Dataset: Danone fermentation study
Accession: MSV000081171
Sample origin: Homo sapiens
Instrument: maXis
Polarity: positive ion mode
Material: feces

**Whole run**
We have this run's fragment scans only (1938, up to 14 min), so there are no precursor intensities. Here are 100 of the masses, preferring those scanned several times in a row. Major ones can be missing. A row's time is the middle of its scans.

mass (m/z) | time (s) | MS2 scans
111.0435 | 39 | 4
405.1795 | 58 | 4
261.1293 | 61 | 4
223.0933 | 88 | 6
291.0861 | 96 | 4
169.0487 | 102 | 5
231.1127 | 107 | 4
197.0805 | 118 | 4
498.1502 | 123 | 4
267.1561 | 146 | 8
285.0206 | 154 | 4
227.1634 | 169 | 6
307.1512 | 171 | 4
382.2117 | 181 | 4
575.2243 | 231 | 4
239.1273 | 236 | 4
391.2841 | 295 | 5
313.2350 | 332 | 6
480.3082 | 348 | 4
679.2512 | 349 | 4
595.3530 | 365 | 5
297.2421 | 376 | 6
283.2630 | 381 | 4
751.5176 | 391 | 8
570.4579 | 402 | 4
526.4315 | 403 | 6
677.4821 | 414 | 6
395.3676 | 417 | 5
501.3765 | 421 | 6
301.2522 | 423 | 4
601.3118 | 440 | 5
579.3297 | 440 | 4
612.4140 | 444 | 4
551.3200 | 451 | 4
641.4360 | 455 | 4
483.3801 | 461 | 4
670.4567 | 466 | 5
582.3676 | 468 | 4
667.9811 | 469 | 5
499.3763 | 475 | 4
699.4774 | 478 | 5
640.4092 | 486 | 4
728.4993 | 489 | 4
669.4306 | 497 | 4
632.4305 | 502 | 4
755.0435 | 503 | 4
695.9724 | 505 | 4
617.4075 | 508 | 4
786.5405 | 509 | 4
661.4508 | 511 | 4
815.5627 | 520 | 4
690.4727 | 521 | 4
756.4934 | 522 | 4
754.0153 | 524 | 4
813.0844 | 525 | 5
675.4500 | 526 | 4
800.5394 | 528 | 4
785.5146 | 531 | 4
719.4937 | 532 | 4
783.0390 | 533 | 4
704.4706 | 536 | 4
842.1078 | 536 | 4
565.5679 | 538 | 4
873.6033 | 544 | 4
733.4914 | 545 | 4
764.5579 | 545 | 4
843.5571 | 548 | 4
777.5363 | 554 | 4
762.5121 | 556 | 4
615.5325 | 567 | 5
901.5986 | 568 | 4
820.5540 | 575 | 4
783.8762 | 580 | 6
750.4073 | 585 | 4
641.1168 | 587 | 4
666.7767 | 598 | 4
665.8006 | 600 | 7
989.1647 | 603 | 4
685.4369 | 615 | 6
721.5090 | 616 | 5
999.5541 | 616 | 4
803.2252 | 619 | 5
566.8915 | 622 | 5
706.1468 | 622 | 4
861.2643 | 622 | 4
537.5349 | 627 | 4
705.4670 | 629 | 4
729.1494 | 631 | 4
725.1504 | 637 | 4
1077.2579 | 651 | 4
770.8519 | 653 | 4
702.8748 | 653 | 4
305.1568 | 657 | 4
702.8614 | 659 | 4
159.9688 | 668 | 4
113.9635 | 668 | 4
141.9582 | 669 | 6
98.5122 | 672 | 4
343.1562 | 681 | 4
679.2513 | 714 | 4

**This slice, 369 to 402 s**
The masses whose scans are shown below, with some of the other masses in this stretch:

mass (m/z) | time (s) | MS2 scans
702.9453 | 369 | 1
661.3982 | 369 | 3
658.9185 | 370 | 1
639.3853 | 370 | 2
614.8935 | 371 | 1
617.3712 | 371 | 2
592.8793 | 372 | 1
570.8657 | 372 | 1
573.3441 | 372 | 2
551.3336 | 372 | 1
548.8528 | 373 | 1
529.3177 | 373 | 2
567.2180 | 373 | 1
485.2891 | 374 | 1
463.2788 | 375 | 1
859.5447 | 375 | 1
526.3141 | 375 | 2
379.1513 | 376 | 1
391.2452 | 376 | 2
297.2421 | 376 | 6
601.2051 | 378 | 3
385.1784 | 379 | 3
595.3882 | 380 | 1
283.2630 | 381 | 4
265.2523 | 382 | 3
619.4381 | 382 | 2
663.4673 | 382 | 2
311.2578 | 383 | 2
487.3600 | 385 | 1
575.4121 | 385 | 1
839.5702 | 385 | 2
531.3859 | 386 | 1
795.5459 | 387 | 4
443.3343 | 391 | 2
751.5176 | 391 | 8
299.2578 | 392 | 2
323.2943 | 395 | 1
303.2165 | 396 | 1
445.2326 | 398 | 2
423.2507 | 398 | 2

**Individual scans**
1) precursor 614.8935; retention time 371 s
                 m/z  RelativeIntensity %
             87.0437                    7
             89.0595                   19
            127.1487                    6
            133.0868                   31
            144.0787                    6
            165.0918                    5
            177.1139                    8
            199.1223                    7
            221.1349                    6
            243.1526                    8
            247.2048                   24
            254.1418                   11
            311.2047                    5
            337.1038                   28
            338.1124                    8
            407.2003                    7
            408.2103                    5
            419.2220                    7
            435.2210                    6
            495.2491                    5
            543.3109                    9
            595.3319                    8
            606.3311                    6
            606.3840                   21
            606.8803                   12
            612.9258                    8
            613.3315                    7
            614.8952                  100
By mass alone: 127.1487 C9H19+, 89.0595 C4H9O2+, 87.0437 C4H7O2+.

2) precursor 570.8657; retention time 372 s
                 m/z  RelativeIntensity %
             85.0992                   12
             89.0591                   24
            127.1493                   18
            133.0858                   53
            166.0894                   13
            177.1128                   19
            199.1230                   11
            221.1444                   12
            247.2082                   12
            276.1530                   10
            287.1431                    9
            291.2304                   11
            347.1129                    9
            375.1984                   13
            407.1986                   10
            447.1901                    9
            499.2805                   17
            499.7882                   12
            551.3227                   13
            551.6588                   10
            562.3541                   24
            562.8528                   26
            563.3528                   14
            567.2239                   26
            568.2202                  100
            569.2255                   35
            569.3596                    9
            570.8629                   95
By mass alone: 133.0858 C6H13O3+, 89.0591 C4H9O2+.

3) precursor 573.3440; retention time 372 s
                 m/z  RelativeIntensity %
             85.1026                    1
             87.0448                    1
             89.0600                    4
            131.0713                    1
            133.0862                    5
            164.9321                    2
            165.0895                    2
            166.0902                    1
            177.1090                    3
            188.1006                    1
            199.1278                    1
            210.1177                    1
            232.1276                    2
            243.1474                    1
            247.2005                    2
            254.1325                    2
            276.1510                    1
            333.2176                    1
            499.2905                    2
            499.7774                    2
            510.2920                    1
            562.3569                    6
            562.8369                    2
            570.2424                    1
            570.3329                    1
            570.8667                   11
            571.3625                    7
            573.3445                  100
By mass alone: 133.0862 C6H13O3+, 89.0600 C4H9O2+, 87.0448 C4H7O2+.

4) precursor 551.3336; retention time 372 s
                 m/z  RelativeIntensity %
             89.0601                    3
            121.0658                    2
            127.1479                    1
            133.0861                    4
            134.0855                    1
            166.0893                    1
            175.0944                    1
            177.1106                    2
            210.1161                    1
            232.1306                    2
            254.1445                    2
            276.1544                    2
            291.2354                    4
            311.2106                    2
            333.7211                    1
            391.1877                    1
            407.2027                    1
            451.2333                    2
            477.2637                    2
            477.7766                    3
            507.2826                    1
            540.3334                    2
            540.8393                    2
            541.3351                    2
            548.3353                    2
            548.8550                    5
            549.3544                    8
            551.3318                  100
By mass alone: 133.0861 C6H13O3+, 127.1479 C9H19+, 89.0601 C4H9O2+.

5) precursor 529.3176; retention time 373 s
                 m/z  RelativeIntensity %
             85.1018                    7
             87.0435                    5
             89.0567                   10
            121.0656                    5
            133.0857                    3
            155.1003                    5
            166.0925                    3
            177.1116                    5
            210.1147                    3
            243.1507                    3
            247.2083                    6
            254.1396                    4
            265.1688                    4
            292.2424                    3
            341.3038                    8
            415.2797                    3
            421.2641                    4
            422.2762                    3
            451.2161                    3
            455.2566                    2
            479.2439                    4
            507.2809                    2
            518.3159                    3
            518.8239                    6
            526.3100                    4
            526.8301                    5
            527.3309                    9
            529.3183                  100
Tentative composition C31H45O7+. A better scan would help confirm this.

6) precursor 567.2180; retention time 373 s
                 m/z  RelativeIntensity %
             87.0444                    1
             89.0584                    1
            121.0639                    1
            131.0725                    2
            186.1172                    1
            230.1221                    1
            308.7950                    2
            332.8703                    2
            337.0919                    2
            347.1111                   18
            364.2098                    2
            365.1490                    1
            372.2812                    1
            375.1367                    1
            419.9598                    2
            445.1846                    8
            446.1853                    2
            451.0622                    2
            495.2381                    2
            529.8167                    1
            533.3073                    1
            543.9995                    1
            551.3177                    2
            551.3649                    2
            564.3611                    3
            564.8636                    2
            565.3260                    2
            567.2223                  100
Tentative composition C29H36NaO10+. A better scan would help confirm this. Confidence 0.90.
Fragment ions:
  87.0444: C4H7O2+
  121.0639: C8H9O+
  337.0919: C16H17O8+
  567.2223: C29H36NaO10+ precursor

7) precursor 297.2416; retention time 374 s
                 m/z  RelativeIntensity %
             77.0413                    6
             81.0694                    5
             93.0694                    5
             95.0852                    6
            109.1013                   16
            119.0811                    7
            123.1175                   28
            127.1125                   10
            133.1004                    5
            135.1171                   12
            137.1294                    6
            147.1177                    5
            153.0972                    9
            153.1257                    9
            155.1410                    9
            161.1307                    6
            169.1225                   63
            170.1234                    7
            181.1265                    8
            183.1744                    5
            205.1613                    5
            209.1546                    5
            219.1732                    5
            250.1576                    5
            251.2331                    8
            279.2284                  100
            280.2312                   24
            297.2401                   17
Composition C18H33O3+; not identified further. A better scan would help confirm this.

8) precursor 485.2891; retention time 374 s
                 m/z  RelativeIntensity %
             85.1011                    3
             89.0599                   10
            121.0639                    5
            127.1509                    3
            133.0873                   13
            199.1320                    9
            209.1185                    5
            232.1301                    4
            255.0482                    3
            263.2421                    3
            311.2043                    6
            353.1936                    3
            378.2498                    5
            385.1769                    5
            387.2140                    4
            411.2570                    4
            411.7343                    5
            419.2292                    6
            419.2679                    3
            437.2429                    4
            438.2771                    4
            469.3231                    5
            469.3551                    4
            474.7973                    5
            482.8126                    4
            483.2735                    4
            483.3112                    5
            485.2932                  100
By mass alone: 89.0599 C4H9O2+, 85.1011 C6H13+.

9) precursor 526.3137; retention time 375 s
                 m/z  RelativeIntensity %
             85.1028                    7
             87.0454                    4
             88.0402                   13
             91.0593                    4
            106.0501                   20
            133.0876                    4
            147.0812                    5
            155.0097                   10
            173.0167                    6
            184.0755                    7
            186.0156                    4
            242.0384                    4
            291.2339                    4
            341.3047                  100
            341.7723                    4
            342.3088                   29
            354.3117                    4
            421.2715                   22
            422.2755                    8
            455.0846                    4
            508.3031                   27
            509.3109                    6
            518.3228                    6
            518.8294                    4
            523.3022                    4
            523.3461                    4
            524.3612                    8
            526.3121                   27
Probably LPS 18:0, C24H48NO9P, as [M+H]+. Confidence 0.75.
Fragment ions:
  106.0501: C3H8NO3+
  147.0812: C10H11O+
  155.0097: C3H8O5P+
  184.0755: C12H10NO+
  341.3047: C21H41O3+
  421.2715: C21H42O6P+
  508.3031: C24H47NO8P+
  526.3121: C24H49NO9P+ precursor

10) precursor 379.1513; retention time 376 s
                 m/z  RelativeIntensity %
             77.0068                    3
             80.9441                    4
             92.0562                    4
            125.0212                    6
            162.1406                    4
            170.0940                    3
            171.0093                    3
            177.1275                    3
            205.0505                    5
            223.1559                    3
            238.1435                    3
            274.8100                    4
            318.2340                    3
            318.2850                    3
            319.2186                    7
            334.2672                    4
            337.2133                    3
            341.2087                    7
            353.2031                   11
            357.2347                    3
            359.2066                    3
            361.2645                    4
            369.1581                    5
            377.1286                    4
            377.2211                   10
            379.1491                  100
Tentative composition C21H24NaO5+.

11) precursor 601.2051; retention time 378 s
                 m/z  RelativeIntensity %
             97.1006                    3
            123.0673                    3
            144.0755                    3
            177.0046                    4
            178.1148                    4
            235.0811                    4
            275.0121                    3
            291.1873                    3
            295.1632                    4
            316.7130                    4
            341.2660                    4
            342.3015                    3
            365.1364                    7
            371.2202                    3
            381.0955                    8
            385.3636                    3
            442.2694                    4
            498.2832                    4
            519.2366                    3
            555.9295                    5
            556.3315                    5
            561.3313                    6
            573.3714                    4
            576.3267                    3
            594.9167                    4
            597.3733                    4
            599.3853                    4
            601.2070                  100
Tentative composition C32H34NaO10+. A better scan would help confirm this.

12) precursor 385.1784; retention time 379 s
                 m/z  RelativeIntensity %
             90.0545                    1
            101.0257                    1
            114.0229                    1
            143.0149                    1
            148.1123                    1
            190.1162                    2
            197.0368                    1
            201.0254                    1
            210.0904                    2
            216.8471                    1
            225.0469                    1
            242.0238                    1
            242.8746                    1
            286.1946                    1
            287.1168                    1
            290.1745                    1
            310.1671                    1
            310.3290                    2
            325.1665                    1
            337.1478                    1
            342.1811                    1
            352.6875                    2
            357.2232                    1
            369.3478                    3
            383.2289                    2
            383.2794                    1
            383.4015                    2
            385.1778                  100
By mass alone: 148.1123 C10H14N+, 90.0545 C3H8NO2+.

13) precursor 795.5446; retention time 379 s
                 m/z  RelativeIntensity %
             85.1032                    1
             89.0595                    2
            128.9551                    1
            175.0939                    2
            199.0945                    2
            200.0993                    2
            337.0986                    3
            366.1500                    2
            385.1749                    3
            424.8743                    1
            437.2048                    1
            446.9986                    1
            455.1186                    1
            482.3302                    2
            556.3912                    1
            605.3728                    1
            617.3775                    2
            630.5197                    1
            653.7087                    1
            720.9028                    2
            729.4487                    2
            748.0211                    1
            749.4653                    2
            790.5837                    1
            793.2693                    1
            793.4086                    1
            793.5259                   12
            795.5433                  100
Tentative composition C39H80NaO14+. Another ion of the same compound would help confirm this.

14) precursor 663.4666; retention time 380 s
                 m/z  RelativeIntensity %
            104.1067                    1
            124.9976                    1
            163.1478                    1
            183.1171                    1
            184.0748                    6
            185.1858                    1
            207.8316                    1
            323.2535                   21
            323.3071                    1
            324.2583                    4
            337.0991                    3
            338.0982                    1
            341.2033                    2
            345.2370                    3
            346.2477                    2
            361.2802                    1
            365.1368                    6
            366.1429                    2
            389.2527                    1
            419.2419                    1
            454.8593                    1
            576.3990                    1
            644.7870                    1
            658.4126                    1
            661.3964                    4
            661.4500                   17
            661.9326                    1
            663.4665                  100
Tentative composition C33H68NaO11+. Another ion of the same compound would help confirm this.

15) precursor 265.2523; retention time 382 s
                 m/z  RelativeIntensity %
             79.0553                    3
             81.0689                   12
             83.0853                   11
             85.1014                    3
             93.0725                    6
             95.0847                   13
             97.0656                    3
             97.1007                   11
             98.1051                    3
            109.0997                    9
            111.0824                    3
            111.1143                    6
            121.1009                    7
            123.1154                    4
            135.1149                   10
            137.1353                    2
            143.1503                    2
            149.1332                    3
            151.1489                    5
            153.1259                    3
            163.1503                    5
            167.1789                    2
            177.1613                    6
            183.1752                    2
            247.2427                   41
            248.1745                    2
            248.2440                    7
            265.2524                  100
Likely formula C18H34O2 ([M+H-H2O]+, ion C18H33O+). Confidence 0.80.
Fragment ions:
  81.0689: C6H9+
  83.0853: C6H11+
  85.1014: C6H13+
  95.0847: C7H11+
  97.0656: C6H9O+
  97.1007: C7H13+
  121.1009: C9H13+
  149.1332: C11H17+
  151.1489: C11H19+
  167.1789: C12H23+
  183.1752: C12H23O+
  247.2427: C18H31+
  265.2524: C18H33O+ precursor

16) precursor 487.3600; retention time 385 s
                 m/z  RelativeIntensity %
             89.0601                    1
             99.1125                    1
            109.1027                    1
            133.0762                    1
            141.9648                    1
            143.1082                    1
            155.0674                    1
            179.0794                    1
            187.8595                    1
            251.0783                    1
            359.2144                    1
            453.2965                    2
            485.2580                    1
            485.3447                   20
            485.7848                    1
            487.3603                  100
Tentative composition C25H52NaO7+. Another ion of the same compound would help confirm this.

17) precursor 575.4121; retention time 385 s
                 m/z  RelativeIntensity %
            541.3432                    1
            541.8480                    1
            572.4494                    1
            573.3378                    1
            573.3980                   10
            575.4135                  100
Composition C29H60NaO9+; not identified further. Another ion of the same compound would help confirm this.

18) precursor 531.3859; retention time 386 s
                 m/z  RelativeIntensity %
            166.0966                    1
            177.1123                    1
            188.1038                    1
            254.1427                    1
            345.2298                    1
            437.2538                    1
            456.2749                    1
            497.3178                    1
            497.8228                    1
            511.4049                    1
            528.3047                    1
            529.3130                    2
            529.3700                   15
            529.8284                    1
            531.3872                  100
Tentative composition C27H56NaO8+. Another ion of the same compound would help confirm this.

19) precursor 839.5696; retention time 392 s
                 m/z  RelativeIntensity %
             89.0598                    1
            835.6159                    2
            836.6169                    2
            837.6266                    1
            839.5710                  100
Tentative composition C41H84NaO15+. Another ion of the same compound would help confirm this.

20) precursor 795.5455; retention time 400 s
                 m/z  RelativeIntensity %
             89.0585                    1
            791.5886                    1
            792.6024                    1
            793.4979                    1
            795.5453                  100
Tentative composition C39H80NaO14+. Another ion of the same compound would help confirm this.

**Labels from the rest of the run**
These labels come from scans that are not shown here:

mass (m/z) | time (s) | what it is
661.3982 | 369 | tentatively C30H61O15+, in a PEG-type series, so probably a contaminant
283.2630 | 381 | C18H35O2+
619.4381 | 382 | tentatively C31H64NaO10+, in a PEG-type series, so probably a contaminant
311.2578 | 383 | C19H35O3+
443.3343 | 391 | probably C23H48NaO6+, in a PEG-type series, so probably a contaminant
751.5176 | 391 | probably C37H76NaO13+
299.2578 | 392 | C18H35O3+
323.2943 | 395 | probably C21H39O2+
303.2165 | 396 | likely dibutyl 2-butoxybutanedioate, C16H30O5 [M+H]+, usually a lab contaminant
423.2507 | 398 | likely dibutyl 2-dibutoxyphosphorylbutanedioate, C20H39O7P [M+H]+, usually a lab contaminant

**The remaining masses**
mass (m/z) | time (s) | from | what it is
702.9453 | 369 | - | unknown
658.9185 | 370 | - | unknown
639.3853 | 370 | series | probably a PEG-type polymer or detergent, in a series 44.026 Da apart in neutral mass
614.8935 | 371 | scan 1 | unknown
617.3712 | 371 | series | probably a PEG-type polymer or detergent, in a series 44.026 Da apart in neutral mass
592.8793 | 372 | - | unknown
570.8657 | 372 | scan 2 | unknown
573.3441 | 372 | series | probably a PEG-type polymer or detergent, in a series 44.026 Da apart in neutral mass
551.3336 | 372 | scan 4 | unknown
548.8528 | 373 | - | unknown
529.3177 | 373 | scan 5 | tentatively C31H45O7+, in a PEG-type series, so probably a contaminant
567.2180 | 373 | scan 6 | tentatively C29H36NaO10+
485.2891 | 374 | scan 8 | unknown
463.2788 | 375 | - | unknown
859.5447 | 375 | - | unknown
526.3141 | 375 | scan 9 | likely LPS 18:0, C24H48NO9P [M+H]+
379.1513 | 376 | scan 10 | tentatively C21H24NaO5+
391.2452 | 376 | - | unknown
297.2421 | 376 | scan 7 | probably C18H33O3+
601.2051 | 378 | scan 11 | tentatively C32H34NaO10+
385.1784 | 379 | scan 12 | unknown
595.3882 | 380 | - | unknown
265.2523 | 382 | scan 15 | probably C18H34O2 [M+H-H2O]+
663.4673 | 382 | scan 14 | tentatively C33H68NaO11+
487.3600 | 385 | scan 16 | tentatively C25H52NaO7+, in a PEG-type series, so probably a contaminant
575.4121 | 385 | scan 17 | probably C29H60NaO9+, in a PEG-type series, so probably a contaminant
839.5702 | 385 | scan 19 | tentatively C41H84NaO15+
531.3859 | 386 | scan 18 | tentatively C27H56NaO8+, in a PEG-type series, so probably a contaminant
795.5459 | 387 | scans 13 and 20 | tentatively C39H80NaO14+
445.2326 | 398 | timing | probably [M+Na]+ of the molecule that gives 423.2507 (likely dibutyl 2-dibutoxyphosphorylbutanedioate), usually a lab contaminant

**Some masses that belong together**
- At 398 s, 2 masses probably come from one molecule, likely dibutyl 2-dibutoxyphosphorylbutanedioate (C20H39O7P), usually a lab contaminant: 423.2507 [M+H]+ and 445.2326 [M+Na]+.